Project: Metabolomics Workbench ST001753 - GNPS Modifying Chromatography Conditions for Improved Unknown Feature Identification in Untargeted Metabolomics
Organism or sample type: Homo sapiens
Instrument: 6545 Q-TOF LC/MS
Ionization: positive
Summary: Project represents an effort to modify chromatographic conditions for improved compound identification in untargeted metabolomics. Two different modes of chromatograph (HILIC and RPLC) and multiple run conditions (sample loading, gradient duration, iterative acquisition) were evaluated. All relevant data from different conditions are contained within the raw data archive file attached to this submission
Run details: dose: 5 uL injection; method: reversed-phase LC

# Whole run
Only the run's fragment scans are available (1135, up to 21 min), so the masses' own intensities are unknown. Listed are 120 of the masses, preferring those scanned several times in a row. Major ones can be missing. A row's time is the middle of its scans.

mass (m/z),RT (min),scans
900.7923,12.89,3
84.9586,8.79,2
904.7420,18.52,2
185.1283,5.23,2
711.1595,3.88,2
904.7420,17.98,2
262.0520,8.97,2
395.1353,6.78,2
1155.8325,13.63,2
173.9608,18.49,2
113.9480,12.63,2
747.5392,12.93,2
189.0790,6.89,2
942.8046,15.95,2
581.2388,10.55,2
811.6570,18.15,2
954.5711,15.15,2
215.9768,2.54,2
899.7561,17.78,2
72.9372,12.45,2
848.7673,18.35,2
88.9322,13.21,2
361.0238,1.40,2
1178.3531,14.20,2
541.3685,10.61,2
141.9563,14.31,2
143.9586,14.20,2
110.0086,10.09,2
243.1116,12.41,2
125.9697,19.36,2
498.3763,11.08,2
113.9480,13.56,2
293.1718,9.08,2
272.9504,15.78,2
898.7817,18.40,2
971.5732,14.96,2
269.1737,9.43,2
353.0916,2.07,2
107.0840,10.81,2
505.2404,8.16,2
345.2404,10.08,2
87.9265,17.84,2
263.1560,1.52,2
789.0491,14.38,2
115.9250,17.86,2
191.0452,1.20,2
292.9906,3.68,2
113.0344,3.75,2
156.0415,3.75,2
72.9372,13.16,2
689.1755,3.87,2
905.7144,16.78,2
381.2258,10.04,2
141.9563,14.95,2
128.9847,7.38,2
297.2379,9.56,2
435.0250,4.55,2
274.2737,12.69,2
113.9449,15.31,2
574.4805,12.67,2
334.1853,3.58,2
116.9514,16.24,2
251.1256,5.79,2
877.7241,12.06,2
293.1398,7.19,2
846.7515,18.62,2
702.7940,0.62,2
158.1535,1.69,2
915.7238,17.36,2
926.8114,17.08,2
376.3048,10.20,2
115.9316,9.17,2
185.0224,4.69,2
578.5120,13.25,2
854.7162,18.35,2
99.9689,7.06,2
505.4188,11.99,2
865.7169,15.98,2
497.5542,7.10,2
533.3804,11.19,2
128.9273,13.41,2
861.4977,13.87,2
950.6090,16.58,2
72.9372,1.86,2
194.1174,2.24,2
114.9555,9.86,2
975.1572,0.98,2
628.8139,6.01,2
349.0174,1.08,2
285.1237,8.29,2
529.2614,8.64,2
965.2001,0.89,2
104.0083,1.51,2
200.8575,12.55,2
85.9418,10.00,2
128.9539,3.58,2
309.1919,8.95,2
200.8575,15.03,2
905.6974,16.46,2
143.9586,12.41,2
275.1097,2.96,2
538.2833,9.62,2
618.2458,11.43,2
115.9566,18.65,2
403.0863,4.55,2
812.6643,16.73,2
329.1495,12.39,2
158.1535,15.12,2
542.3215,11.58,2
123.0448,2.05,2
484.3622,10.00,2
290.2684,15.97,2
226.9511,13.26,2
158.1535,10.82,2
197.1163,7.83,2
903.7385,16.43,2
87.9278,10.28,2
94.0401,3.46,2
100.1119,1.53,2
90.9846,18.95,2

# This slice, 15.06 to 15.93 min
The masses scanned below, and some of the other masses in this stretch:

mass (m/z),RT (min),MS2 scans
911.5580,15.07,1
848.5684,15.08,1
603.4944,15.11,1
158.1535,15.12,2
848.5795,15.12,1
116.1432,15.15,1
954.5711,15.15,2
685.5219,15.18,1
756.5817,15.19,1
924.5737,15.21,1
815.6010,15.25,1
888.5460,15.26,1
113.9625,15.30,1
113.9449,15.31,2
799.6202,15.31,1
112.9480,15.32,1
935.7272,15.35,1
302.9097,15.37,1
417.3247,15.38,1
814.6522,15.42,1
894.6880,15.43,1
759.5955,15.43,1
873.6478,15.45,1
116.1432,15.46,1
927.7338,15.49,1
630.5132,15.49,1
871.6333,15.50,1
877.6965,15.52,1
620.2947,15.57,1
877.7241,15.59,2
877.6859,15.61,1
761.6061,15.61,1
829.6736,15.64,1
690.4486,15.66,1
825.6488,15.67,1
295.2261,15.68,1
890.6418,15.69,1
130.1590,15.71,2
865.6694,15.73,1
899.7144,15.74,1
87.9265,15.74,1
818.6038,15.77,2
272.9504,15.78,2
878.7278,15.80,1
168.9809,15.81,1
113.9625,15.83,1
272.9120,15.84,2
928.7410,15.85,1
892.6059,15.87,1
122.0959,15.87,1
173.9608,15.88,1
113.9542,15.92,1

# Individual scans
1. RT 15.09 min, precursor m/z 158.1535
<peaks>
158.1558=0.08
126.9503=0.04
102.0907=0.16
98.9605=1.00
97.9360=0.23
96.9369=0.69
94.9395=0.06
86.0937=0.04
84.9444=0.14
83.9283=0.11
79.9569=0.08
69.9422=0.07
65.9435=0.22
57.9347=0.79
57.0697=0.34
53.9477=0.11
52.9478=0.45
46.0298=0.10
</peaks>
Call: Best ion formula, uncertain: C9H20NO+. The call may need more than this one scan. Much of the strong signal is not assigned to this ion.

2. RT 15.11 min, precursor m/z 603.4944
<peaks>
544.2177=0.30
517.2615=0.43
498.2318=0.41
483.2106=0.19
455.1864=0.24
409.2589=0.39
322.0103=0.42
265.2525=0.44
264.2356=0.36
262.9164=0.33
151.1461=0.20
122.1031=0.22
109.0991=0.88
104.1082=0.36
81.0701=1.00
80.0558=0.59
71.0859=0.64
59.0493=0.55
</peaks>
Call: Best ion formula, uncertain: C36H68NaO5+. Another ion of the same compound would help confirm this.

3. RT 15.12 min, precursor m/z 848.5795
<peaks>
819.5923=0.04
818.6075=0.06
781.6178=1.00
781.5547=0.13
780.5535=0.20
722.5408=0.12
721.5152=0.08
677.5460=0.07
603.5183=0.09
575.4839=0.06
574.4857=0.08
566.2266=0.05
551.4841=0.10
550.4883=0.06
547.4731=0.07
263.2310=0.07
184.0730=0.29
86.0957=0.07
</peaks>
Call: Best ion formula, uncertain: C48H83NO9P+.

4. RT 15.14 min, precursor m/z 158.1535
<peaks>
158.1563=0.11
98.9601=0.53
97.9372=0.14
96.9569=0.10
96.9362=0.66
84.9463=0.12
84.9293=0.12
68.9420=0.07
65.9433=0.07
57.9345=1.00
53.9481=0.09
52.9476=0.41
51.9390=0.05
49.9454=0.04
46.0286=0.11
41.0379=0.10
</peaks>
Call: Best ion formula, uncertain: C9H20NO+. The call may need more than this one scan. Much of the strong signal is not assigned to this ion.

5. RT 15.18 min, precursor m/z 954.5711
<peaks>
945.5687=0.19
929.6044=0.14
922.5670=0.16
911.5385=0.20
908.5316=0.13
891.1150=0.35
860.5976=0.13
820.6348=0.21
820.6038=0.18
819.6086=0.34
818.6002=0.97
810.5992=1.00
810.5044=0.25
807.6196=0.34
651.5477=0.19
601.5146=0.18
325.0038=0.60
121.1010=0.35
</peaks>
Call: Losses from the precursor: C2H6O to 908.5316. Low-mass fragments fit 121.1010 C9H13+.

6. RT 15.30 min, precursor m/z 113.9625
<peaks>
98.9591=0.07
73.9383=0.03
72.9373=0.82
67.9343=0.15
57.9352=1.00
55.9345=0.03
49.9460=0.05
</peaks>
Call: Likely inorganic or metal-containing ion. Confidence 0.80.

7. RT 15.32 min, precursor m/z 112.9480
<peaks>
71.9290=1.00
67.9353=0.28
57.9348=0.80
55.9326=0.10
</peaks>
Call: Likely inorganic or metal-containing ion. Confidence 0.80.

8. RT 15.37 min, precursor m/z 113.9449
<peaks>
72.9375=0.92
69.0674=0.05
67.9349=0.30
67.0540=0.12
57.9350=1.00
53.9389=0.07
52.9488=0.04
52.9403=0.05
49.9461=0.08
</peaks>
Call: Likely inorganic or metal-containing ion. Confidence 0.80.

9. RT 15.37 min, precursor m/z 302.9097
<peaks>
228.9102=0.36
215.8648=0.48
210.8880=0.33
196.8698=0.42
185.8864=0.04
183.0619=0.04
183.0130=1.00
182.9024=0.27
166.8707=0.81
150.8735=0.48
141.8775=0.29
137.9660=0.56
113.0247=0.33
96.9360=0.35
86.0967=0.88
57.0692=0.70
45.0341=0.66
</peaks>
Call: Losses from the precursor: C2H2O3 to 228.9102. Low-mass fragments fit 86.0967 C5H12N+, 57.0692 C4H9+, 45.0341 C2H5O+.

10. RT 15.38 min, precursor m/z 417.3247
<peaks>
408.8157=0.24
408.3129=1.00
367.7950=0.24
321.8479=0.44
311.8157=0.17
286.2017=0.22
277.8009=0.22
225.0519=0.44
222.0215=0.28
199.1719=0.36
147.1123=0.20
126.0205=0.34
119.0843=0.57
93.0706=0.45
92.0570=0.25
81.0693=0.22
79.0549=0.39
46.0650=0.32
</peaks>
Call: Low-mass fragments fit 147.1123 C6H15N2O2+, 93.0706 C7H9+, 81.0693 C6H9+, 79.0549 C6H7+, 46.0650 C2H8N+.

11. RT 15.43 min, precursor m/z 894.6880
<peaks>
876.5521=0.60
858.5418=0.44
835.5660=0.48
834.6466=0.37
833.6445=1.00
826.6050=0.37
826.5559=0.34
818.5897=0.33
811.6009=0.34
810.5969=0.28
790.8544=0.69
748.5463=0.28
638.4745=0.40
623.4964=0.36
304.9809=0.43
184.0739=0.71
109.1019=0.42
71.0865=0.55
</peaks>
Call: Low-mass fragments fit 109.1019 C8H13+, 71.0865 C5H11+.

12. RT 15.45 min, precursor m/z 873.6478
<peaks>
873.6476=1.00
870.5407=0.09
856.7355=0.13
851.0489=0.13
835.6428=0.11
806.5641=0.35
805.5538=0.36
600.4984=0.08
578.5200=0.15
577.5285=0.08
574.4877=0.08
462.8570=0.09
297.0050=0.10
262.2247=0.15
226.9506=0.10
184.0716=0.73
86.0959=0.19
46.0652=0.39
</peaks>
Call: Low-mass fragments fit 86.0959 C5H12N+, 46.0652 C2H8N+.

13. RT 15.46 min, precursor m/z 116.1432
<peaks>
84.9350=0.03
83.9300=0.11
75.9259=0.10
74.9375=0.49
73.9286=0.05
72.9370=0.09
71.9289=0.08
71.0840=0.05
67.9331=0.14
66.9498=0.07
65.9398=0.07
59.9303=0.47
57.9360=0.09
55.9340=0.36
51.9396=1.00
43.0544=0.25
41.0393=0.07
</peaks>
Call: Best ion formula, uncertain: C7H18N+. The call may need more than this one scan. Much of the strong signal is not assigned to this ion.

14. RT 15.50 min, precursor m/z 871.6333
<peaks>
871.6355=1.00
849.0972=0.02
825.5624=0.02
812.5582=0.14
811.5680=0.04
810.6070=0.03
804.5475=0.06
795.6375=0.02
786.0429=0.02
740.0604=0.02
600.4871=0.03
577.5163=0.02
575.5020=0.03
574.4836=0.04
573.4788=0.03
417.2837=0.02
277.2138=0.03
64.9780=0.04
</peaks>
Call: Tentatively the lipid PC O-42:6 (C50H90NO7P, [M+Na]+). The selected precursor is its M+1 isotope peak. Confidence 0.55.

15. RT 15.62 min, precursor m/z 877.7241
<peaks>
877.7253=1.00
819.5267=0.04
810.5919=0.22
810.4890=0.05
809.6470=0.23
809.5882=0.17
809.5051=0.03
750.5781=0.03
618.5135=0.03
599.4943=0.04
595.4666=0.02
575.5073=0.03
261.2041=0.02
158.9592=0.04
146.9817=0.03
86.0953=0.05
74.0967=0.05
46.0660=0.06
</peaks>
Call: Low-mass fragments fit 86.0953 C5H12N+, 74.0967 C4H12N+, 46.0660 C2H8N+.

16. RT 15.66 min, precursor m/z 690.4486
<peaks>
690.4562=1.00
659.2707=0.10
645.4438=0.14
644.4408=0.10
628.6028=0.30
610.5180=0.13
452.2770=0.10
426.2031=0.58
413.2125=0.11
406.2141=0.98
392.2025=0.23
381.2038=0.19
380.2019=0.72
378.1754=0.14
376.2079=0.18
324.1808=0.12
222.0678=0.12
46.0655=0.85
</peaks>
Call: Losses from the precursor: CH2O2 to 644.4408. Low-mass fragments fit 46.0655 C2H8N+.

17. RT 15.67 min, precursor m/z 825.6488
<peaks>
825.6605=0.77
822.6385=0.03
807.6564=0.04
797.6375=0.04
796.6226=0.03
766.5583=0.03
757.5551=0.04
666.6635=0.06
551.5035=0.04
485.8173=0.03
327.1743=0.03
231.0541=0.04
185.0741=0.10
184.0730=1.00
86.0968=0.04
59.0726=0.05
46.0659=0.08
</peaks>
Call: Ion C47H90N2O7P+, likely [M+H]+ of C47H89N2O7P; structure open. Confidence 0.78.
Peak assignments: 46.0659 = C2H8N+ | 86.0968 = C5H12N+ | 184.0730 = C5H15NO4P+

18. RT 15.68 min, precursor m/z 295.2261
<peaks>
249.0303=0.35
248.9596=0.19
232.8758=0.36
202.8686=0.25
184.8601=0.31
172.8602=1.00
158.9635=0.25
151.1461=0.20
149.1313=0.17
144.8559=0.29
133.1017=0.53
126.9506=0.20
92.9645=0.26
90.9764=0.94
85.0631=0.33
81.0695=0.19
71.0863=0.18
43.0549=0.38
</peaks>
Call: Best ion formula, uncertain: C18H31O3+. Much of the strong signal is not assigned to this ion.

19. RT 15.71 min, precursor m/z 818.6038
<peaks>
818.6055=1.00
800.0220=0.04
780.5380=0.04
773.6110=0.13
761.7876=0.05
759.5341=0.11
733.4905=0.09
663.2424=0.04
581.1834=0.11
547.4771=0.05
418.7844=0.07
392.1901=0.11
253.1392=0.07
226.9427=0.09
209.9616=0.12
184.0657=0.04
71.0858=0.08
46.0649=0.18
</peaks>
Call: Best ion formula, uncertain: C46H86NNaO7P+. This scan alone may not settle the call.

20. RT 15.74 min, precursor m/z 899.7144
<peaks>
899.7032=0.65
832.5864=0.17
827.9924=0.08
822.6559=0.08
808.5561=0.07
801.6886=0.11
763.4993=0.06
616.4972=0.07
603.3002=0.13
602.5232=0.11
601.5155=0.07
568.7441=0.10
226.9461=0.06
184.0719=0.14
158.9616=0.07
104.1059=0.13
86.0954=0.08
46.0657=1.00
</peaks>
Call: Low-mass fragments fit 104.1059 C5H14NO+, 86.0954 C5H12N+, 46.0657 C2H8N+.

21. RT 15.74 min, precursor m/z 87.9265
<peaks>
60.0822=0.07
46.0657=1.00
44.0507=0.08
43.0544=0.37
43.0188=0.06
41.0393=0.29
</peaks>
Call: Not annotated.

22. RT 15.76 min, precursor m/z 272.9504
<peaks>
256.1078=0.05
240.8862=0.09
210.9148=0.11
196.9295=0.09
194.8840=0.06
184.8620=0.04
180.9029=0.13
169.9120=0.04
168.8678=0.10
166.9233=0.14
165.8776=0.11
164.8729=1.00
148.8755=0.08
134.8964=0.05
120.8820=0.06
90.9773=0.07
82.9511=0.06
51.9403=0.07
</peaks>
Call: Likely inorganic or metal-containing ion. Confidence 0.80.

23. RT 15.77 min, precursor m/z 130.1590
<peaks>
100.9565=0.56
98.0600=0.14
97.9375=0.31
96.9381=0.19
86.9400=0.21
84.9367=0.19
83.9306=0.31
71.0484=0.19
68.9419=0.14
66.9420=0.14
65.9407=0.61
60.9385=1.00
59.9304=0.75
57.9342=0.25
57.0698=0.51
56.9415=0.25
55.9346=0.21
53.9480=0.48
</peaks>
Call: Best ion formula, uncertain: C8H20N+. Much of the strong signal is not assigned to this ion.

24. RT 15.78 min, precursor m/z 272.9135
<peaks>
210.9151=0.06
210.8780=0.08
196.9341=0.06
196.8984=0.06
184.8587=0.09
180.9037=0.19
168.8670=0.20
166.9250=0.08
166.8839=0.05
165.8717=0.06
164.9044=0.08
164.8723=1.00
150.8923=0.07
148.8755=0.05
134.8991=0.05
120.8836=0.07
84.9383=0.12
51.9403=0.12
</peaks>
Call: Likely inorganic or metal-containing ion. Confidence 0.80.

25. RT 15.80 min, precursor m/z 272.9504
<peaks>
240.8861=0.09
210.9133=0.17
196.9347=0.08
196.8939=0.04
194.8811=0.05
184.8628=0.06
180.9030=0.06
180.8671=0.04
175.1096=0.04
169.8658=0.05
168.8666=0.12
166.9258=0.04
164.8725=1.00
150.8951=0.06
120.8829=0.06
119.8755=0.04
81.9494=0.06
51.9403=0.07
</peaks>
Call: Likely inorganic or metal-containing ion. Confidence 0.80.

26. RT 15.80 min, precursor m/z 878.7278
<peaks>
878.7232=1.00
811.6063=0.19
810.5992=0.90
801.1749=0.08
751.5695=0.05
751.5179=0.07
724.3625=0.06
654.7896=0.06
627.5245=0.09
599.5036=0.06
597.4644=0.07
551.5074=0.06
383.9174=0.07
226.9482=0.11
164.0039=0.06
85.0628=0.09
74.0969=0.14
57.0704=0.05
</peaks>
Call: Low-mass fragments fit 74.0969 C4H12N+, 57.0704 C4H9+.

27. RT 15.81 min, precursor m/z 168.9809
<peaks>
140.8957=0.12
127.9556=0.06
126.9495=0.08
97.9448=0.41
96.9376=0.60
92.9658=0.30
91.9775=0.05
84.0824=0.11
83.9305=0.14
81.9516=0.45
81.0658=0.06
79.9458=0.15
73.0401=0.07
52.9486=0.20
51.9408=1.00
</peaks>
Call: Likely inorganic or metal-containing ion. Confidence 0.80.

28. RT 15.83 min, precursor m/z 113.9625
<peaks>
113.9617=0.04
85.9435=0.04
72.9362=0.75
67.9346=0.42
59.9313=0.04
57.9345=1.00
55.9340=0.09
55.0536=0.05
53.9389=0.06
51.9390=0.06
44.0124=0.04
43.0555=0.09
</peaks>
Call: Likely inorganic or metal-containing ion. Confidence 0.80.

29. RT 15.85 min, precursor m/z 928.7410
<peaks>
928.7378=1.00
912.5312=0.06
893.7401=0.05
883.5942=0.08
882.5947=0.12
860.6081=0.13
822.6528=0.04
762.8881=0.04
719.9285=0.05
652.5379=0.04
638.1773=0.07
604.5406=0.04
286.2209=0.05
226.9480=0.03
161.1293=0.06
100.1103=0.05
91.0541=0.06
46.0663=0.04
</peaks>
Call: Best ion formula, uncertain: C60H98NO6+.

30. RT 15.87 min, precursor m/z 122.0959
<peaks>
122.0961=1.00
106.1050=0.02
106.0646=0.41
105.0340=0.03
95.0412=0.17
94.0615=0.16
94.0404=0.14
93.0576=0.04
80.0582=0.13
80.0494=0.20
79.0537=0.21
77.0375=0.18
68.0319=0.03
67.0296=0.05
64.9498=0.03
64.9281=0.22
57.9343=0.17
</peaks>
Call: Ion C8H12N+, likely [M+H]+ of C8H11N; structure open.

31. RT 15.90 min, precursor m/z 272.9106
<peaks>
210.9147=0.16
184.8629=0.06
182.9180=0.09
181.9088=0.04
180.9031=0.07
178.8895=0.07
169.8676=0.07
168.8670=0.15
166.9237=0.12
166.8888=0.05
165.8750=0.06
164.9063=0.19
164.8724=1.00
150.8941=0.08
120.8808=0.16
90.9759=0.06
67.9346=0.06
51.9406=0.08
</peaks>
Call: Likely inorganic or metal-containing ion. Confidence 0.80.

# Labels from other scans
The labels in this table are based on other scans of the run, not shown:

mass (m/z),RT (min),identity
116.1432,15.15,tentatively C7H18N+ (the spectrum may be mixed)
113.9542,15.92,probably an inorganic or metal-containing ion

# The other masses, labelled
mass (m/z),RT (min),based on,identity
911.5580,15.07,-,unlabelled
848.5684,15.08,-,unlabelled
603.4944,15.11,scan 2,tentatively C36H68NaO5+
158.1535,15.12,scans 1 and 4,tentatively C9H20NO+ (the spectrum may be mixed)
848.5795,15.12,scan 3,tentatively C48H83NO9P+
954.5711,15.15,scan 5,unlabelled
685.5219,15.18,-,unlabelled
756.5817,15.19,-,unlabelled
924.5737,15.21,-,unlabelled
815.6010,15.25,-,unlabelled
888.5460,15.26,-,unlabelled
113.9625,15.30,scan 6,probably an inorganic or metal-containing ion
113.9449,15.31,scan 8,probably an inorganic or metal-containing ion
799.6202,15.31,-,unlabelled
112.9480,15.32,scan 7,probably an inorganic or metal-containing ion
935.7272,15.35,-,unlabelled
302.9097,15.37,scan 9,unlabelled
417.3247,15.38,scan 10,unlabelled
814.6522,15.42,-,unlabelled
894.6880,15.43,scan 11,unlabelled
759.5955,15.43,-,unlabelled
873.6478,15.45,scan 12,unlabelled
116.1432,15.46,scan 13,tentatively C7H18N+ (the spectrum may be mixed)
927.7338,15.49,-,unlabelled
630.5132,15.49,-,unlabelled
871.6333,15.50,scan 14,perhaps an isotope peak of C50H90NNaO7P+
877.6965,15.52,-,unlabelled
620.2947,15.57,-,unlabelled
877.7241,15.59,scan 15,unlabelled
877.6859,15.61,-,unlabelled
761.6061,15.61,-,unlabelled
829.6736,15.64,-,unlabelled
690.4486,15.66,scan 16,unlabelled
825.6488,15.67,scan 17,probably C47H89N2O7P [M+H]+
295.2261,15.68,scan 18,tentatively C18H31O3+ (the spectrum may be mixed)
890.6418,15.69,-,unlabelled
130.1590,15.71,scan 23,tentatively C8H20N+ (the spectrum may be mixed)
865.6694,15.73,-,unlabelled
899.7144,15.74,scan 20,unlabelled
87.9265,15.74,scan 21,unlabelled
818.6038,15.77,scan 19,tentatively C46H86NNaO7P+
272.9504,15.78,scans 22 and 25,probably an inorganic or metal-containing ion
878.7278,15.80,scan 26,unlabelled
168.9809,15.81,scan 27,probably an inorganic or metal-containing ion
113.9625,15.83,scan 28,probably an inorganic or metal-containing ion
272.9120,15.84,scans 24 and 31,probably an inorganic or metal-containing ion
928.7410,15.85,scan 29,tentatively C60H98NO6+
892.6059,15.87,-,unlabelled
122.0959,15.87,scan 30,probably C8H11N [M+H]+
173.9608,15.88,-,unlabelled